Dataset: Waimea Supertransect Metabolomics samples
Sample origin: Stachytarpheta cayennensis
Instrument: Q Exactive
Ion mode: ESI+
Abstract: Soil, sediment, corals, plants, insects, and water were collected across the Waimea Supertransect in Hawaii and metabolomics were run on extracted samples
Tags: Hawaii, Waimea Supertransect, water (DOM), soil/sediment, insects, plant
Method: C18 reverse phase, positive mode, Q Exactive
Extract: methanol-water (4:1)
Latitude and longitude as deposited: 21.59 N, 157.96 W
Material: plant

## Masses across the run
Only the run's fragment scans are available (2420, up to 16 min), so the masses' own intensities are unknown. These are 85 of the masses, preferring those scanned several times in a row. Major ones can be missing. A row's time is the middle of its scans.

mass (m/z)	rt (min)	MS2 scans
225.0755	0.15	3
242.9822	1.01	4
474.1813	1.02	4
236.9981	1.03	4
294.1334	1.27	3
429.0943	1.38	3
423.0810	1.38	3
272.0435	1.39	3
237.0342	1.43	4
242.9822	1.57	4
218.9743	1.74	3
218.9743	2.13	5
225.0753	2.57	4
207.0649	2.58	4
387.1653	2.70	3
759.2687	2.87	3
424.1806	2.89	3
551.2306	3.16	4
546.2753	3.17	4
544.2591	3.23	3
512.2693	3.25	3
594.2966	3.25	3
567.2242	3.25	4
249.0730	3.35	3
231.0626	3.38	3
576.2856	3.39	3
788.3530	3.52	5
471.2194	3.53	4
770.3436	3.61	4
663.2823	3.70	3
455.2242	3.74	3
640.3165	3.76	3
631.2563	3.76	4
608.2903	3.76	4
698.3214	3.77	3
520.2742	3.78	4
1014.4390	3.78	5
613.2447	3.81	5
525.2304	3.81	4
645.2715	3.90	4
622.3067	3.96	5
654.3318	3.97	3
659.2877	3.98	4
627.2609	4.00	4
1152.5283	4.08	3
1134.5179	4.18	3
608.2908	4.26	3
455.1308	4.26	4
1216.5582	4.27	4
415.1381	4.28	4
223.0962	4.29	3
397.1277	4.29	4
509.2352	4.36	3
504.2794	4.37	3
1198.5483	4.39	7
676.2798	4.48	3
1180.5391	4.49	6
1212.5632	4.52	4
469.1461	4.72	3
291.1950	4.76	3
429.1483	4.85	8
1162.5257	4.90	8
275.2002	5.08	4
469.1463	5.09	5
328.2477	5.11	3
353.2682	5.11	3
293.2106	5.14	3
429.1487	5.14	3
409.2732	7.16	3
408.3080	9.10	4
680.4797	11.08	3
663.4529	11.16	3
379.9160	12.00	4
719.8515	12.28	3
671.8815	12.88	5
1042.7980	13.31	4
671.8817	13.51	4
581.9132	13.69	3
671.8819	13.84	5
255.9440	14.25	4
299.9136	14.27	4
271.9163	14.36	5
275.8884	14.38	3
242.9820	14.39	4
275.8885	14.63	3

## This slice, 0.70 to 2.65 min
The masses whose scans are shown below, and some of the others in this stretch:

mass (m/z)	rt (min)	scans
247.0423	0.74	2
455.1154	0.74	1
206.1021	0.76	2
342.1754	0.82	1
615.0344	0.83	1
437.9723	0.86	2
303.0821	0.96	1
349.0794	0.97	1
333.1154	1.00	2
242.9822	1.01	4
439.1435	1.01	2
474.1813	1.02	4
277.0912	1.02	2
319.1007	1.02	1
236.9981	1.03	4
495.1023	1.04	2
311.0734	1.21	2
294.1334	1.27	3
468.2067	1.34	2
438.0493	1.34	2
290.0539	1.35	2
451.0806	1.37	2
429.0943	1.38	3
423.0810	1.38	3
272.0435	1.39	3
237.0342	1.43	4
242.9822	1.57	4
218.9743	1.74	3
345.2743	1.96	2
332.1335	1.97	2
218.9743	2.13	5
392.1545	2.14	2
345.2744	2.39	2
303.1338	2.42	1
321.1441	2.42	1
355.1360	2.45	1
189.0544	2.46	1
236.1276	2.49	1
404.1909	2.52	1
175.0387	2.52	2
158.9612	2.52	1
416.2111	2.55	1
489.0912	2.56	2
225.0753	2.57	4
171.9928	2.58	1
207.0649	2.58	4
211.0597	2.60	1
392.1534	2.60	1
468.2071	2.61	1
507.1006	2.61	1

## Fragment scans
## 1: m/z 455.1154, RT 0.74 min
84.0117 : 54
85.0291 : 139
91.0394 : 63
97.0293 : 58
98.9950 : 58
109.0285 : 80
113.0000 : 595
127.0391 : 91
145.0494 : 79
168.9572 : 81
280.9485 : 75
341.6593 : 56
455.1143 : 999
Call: Fragments with one fitting formula: 127.0391 C6H7O3+, 109.0285 C6H5O2+, 91.0394 C3H7O3+.

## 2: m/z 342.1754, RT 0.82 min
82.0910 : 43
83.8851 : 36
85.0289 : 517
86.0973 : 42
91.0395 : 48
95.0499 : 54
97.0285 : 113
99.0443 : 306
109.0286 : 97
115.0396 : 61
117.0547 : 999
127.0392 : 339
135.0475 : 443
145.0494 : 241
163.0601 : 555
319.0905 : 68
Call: Ion formula probably C13H28NO9+. Another ion of the same compound would help confirm this. Confidence 0.80.
Fragment ions: 163.0601: C6H11O5+ loss of C7H17NO4; 145.0494: C6H9O4+; 127.0392: C6H7O3+; 117.0547: C5H9O3+; 115.0396: C5H7O3+; 109.0286: C6H5O2+; 99.0443: C5H7O2+; 97.0285: C5H5O2+; 95.0499: C6H7O+; 91.0395: C3H7O3+; 86.0973: C5H12N+; 85.0289: C4H5O2+

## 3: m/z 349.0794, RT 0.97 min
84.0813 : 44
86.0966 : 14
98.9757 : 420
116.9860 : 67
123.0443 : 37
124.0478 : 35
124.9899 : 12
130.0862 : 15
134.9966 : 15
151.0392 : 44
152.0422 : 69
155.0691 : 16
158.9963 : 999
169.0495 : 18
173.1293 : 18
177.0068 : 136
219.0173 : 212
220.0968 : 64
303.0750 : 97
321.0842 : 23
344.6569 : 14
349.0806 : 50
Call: Ion C14H18KN2O6+, likely [M+K]+ of C14H18N2O6; structure open. Another ion of the same compound would help confirm this. Confidence 0.73.
Fragment ions: 349.0806: precursor; 303.0750: C13H16KN2O4+ loss of CH2O2; 220.0968: C12H14NO3+ loss of C2H4KNO3; 219.0173: C8H8KN2O3+ loss of C6H10O3; 177.0068: C6H6KN2O2+ loss of C8H12O4; 158.9963: C6H4KN2O+ loss of C8H14O5; 151.0392: C8H7O3+ loss of C6H11KN2O3; 116.9860: C4H2KN2+; 84.0813: C5H10N+

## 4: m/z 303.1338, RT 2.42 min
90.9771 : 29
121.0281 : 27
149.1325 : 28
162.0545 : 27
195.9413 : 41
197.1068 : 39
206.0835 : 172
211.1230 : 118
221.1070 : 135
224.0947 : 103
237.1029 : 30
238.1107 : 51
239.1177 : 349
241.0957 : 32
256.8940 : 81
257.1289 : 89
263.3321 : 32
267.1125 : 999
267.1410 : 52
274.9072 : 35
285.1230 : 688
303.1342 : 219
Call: Composition C16H19N2O4+; not identified further. Confidence 1.00.
Fragment ions: 303.1342: precursor; 285.1230: C16H17N2O3+ loss of H2O; 267.1125: C16H15N2O2+ loss of 2 H2O; 257.1289: C15H17N2O2+ loss of CH2O2; 239.1177: C15H15N2O+ loss of CH2O2 + H2O; 224.0947: C14H12N2O+•; 221.1070: C15H13N2+; 211.1230: C14H15N2+ loss of C2H4O4; 206.0835: C14H10N2+•

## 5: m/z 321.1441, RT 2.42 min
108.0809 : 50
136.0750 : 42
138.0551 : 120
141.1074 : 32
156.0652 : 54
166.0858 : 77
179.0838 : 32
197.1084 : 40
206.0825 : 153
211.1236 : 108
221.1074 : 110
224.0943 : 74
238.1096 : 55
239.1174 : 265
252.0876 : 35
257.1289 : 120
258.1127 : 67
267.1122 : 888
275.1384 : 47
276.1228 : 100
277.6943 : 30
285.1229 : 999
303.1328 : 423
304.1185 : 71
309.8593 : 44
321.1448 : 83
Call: Tentatively Cc1ncc(CO)c(Cc2nc(C)c(O)c(CO)c2CO)c1O or a related isomer (C16H20N2O5, [M+H]+). Confidence 0.51. Likely class: Pyridines and derivatives.
Fragment ions: 321.1448: precursor; 304.1185: C16H18NO5+ loss of NH3; 285.1229: C16H17N2O3+ loss of 2 H2O; 276.1228: C15H18NO4+ loss of CH3NO; 275.1384: C15H19N2O3+ loss of CH2O2; 267.1122: C16H15N2O2+ loss of 3 H2O; 258.1127: C15H16NO3+ loss of CH5NO2; 257.1289: C15H17N2O2+ loss of CH2O2 + H2O; 239.1174: C15H15N2O+; 221.1074: C15H13N2+; 211.1236: C14H15N2+ loss of C2H6O5; 166.0858: C9H12NO2+ loss of C7H9NO3; 156.0652: C7H10NO3+ loss of C9H11NO2; 138.0551: C7H8NO2+ loss of C9H13NO3; 136.0750: C8H10NO+ loss of C8H11NO4; 108.0809: C7H10N+
Possible structures for C16H20N2O5 [M+H]+ (probability): 32% Cc1ncc(CO)c(Cc2nc(C)c(O)c(CO)c2CO)c1O; 5% Cc1ncc(CO)c(CO)c1Oc1c(C)ncc(CO)c1CO; 4% Cc1ncc(Cc2nc(C)c(O)c(CO)c2CO)c(CO)c1O; 59% other

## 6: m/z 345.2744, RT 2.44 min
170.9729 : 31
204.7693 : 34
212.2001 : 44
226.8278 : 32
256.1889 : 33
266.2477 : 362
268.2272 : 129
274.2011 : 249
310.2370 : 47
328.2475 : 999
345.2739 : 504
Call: Composition C18H37N2O4+; not identified further. Confidence 0.99.
Fragment ions: 345.2739: precursor; 328.2475: C18H34NO4+ loss of NH3; 310.2370: C18H32NO3+ loss of H2O + NH3; 274.2011: C14H28NO4+ loss of C4H9N; 268.2272: C16H30NO2+ loss of C2H7NO2; 266.2477: C17H32NO+ loss of CH5NO3; 212.2001: C13H26NO+ loss of C5H11NO3

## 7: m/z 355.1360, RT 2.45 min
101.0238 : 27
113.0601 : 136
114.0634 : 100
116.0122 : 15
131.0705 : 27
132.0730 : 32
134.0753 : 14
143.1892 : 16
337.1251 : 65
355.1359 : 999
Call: Ion formula probably C15H24NaO8+. Confidence 0.51.
Fragment ions: 355.1359: precursor; 337.1251: C15H22NaO7+ loss of H2O; 131.0705: C6H11O3+; 113.0601: C6H9O2+; 101.0238: C4H5O3+

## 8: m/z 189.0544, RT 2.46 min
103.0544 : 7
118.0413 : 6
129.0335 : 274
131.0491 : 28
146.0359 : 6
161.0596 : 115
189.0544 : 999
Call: Composition C11H9O3+; not identified further. Confidence 1.00.
Fragment ions: 189.0544: precursor; 161.0596: C10H9O2+ loss of CO; 131.0491: C9H7O+ loss of C2H2O2; 129.0335: C9H5O+ loss of C2H4O2

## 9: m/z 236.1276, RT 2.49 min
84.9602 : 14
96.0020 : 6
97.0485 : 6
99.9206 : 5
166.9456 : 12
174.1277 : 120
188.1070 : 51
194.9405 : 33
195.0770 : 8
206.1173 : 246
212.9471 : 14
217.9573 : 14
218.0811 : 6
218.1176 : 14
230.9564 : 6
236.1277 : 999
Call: Ion C13H18NO3+, likely [M+H]+ of C13H17NO3; structure open. Confidence 0.86.
Fragment ions: 236.1277: precursor; 218.1176: C13H16NO2+ loss of H2O; 206.1173: C12H16NO2+ loss of CH2O; 188.1070: C12H14NO+ loss of CH4O2; 174.1277: C12H16N+ loss of CH2O3

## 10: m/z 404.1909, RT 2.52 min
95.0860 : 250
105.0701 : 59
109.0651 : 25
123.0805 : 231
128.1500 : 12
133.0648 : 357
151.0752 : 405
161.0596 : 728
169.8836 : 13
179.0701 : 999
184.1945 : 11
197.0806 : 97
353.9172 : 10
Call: Level 4: C18H26O9 | [M+NH4]+.
Fragment ions: 197.0806: C10H13O4+; 179.0701: C10H11O3+; 161.0596: C10H9O2+; 151.0752: C9H11O2+; 133.0648: C9H9O+; 123.0805: C8H11O+; 105.0701: C8H9+; 95.0860: C7H11+

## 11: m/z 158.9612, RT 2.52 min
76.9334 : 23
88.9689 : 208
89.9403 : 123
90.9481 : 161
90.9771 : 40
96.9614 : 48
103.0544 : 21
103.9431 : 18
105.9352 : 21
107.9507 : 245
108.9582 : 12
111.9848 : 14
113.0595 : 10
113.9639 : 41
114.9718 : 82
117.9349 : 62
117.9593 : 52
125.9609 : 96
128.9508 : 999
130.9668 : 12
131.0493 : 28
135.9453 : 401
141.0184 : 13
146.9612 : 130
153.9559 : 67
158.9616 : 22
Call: Reads as inorganic or metal-containing ion. Confidence 0.80.

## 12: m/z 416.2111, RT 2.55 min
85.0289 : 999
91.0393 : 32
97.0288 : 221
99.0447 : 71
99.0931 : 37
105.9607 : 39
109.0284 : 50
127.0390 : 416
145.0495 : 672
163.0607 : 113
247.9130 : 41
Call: Tentatively CCCCOC1OC(CO)C(OC2OC(CO)C(O)C(O)C2O)C(O)C1O or a related isomer (C16H30O11, [M+NH4]+). Confidence 0.52.
Fragment ions: 163.0607: C6H11O5+; 145.0495: C6H9O4+; 127.0390: C6H7O3+; 109.0284: C6H5O2+; 99.0447: C5H7O2+; 97.0288: C5H5O2+; 85.0289: C4H5O2+
Possible structures for C16H30O11 [M+NH4]+ (probability): 34% CCCCOC1OC(CO)C(OC2OC(CO)C(O)C(O)C2O)C(O)C1O; 66% other

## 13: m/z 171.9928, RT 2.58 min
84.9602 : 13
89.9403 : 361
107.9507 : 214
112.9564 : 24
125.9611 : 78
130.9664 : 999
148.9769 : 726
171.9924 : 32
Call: Reads as inorganic or metal-containing ion. Confidence 0.80.

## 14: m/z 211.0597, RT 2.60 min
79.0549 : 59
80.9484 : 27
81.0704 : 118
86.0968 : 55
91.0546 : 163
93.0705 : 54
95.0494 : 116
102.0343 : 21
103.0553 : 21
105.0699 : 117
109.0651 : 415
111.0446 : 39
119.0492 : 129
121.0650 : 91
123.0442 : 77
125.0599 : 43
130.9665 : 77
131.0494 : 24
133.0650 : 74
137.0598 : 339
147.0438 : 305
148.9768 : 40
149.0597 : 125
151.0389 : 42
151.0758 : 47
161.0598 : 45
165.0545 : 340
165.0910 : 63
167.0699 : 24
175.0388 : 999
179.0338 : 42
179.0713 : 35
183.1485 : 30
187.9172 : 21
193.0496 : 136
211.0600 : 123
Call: Composition C10H11O5+; not identified further. Confidence 1.00.
Fragment ions: 211.0600: precursor; 193.0496: C10H9O4+ loss of H2O; 179.0338: C9H7O4+ loss of CH4O; 175.0388: C10H7O3+ loss of 2 H2O; 165.0545: C9H9O3+ loss of CH2O2; 151.0389: C8H7O3+ loss of C2H4O2; 149.0597: C9H9O2+ loss of CH2O3; 147.0438: C9H7O2+ loss of CH2O2 + H2O; 137.0598: C8H9O2+ loss of C2H2O3; 133.0650: C9H9O+ loss of CH2O4; 125.0599: C7H9O2+ loss of C3H2O3; 123.0442: C7H7O2+ loss of C3H4O3; 121.0650: C8H9O+ loss of C2H2O4; 119.0492: C8H7O+ loss of C2H4O4; 109.0651: C7H9O+ loss of C3H2O4; 105.0699: C8H9+ loss of C2H2O5; 95.0494: C6H7O+ loss of C4H4O4; 93.0705: C7H9+ loss of C3H2O5; 91.0546: C7H7+ loss of C3H4O5; 81.0704: C6H9+ loss of C4H2O5; 79.0549: C6H7+ loss of C4H4O5

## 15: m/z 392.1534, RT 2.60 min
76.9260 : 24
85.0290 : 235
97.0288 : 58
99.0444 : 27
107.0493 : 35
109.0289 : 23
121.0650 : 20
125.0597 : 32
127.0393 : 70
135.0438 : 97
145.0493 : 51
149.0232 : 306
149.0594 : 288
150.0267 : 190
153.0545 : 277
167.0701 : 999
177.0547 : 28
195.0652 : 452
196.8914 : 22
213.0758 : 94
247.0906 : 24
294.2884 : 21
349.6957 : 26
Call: Ion C16H26NO10+, likely [M+NH4]+ of C16H22O10; structure open. Confidence 1.00.
Fragment ions: 213.0758: C10H13O5+ loss of C6H13NO5; 195.0652: C10H11O4+ loss of C6H15NO6; 167.0701: C9H11O3+; 153.0545: C8H9O3+; 149.0594: C9H9O2+; 149.0232: C8H5O3+; 145.0493: C6H9O4+; 135.0438: C8H7O2+; 127.0393: C6H7O3+; 97.0288: C5H5O2+; 85.0290: C4H5O2+

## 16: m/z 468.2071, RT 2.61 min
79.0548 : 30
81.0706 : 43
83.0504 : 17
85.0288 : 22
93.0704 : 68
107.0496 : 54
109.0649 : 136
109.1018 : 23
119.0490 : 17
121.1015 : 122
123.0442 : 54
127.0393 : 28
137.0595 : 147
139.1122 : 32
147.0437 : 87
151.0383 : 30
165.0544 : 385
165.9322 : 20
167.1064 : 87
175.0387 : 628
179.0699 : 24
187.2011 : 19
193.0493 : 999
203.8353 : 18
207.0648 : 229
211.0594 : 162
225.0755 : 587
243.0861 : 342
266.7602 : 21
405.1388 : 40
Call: Ion C19H34NO12+, likely [M+NH4]+ of C19H30O12; structure open. Confidence 0.76.
Fragment ions: 405.1388: C17H25O11+; 243.0861: C11H15O6+; 225.0755: C11H13O5+; 211.0594: C10H11O5+; 207.0648: C11H11O4+; 193.0493: C10H9O4+; 175.0387: C10H7O3+; 167.1064: C10H15O2+; 165.0544: C9H9O3+; 147.0437: C9H7O2+; 137.0595: C8H9O2+; 123.0442: C7H7O2+; 121.1015: C9H13+; 109.0649: C7H9O+; 107.0496: C7H7O+; 93.0704: C7H9+; 81.0706: C6H9+

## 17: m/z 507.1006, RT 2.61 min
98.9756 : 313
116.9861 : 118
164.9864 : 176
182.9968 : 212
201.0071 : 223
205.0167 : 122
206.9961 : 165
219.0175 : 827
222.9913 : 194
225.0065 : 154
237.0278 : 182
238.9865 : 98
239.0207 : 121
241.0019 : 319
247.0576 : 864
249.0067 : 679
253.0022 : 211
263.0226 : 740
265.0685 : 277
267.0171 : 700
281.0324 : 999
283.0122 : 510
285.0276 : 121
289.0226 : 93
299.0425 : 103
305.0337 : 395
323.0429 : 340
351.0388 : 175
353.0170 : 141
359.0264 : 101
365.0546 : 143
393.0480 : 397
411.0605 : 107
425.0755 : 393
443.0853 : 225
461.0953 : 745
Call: Precursor loses CH2O2 to 461.0953, CH2O2 + H2O to 443.0853, C12H20O10 to 182.9968.

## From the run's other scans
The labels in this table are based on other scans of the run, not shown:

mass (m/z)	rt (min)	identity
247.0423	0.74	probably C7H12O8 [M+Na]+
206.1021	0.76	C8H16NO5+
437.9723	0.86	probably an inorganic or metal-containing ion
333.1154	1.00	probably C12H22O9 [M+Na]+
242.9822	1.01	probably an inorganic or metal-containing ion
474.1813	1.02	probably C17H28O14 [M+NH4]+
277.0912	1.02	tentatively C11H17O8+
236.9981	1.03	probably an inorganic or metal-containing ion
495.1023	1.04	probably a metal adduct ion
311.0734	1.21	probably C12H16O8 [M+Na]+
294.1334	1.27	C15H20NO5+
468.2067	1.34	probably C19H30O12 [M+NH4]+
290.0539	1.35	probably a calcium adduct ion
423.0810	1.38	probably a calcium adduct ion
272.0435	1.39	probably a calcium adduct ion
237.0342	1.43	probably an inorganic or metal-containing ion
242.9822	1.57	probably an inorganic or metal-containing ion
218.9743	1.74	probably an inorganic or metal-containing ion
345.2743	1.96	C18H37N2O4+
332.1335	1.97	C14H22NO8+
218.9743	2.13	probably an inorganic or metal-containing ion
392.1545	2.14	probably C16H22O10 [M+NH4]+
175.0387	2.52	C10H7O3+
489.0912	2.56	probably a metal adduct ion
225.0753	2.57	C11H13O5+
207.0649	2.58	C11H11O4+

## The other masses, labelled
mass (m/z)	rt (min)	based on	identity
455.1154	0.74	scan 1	unassigned
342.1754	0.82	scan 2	tentatively C13H28NO9+
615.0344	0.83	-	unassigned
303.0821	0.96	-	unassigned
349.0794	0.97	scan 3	probably C14H18N2O6 [M+K]+
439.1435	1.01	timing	probably [M+H-H2O]+ of the molecule that gives 474.1813 (C17H28O14)
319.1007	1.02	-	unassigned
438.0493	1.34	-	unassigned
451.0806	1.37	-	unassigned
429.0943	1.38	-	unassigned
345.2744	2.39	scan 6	C18H37N2O4+
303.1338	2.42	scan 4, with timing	probably [M+H-H2O]+ of the molecule that gives 321.1441 (tentatively Cc1ncc(CO)c(Cc2nc(C)c(O)c(CO)c2CO)c1O or an isomer)
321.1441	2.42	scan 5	tentatively Cc1ncc(CO)c(Cc2nc(C)c(O)c(CO)c2CO)c1O or an isomer, C16H20N2O5 [M+H]+
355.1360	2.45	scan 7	tentatively C15H24NaO8+
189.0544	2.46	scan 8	C11H9O3+
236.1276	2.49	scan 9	probably C13H17NO3 [M+H]+
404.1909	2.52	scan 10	probably C18H26O9 [M+NH4]+
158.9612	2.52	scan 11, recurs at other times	probably an inorganic or metal-containing ion (perhaps background, or a peak's tail)
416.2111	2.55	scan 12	tentatively CCCCOC1OC(CO)C(OC2OC(CO)C(O)C(O)C2O)C(O)C1O or an isomer, C16H30O11 [M+NH4]+
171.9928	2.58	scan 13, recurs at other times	probably an inorganic or metal-containing ion (perhaps background, or a peak's tail)
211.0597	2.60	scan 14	C10H11O5+
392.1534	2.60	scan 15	probably C16H22O10 [M+NH4]+
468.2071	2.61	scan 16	probably C19H30O12 [M+NH4]+
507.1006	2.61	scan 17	unassigned

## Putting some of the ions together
- At 1.02 min, 2 masses probably come from one molecule, C17H28O14: 474.1813 [M+NH4]+ and 439.1435 [M+H-H2O]+.
- At 2.42 min, 2 masses probably come from one molecule, tentatively Cc1ncc(CO)c(Cc2nc(C)c(O)c(CO)c2CO)c1O or an isomer (C16H20N2O5): 321.1441 [M+H]+ and 303.1338 [M+H-H2O]+.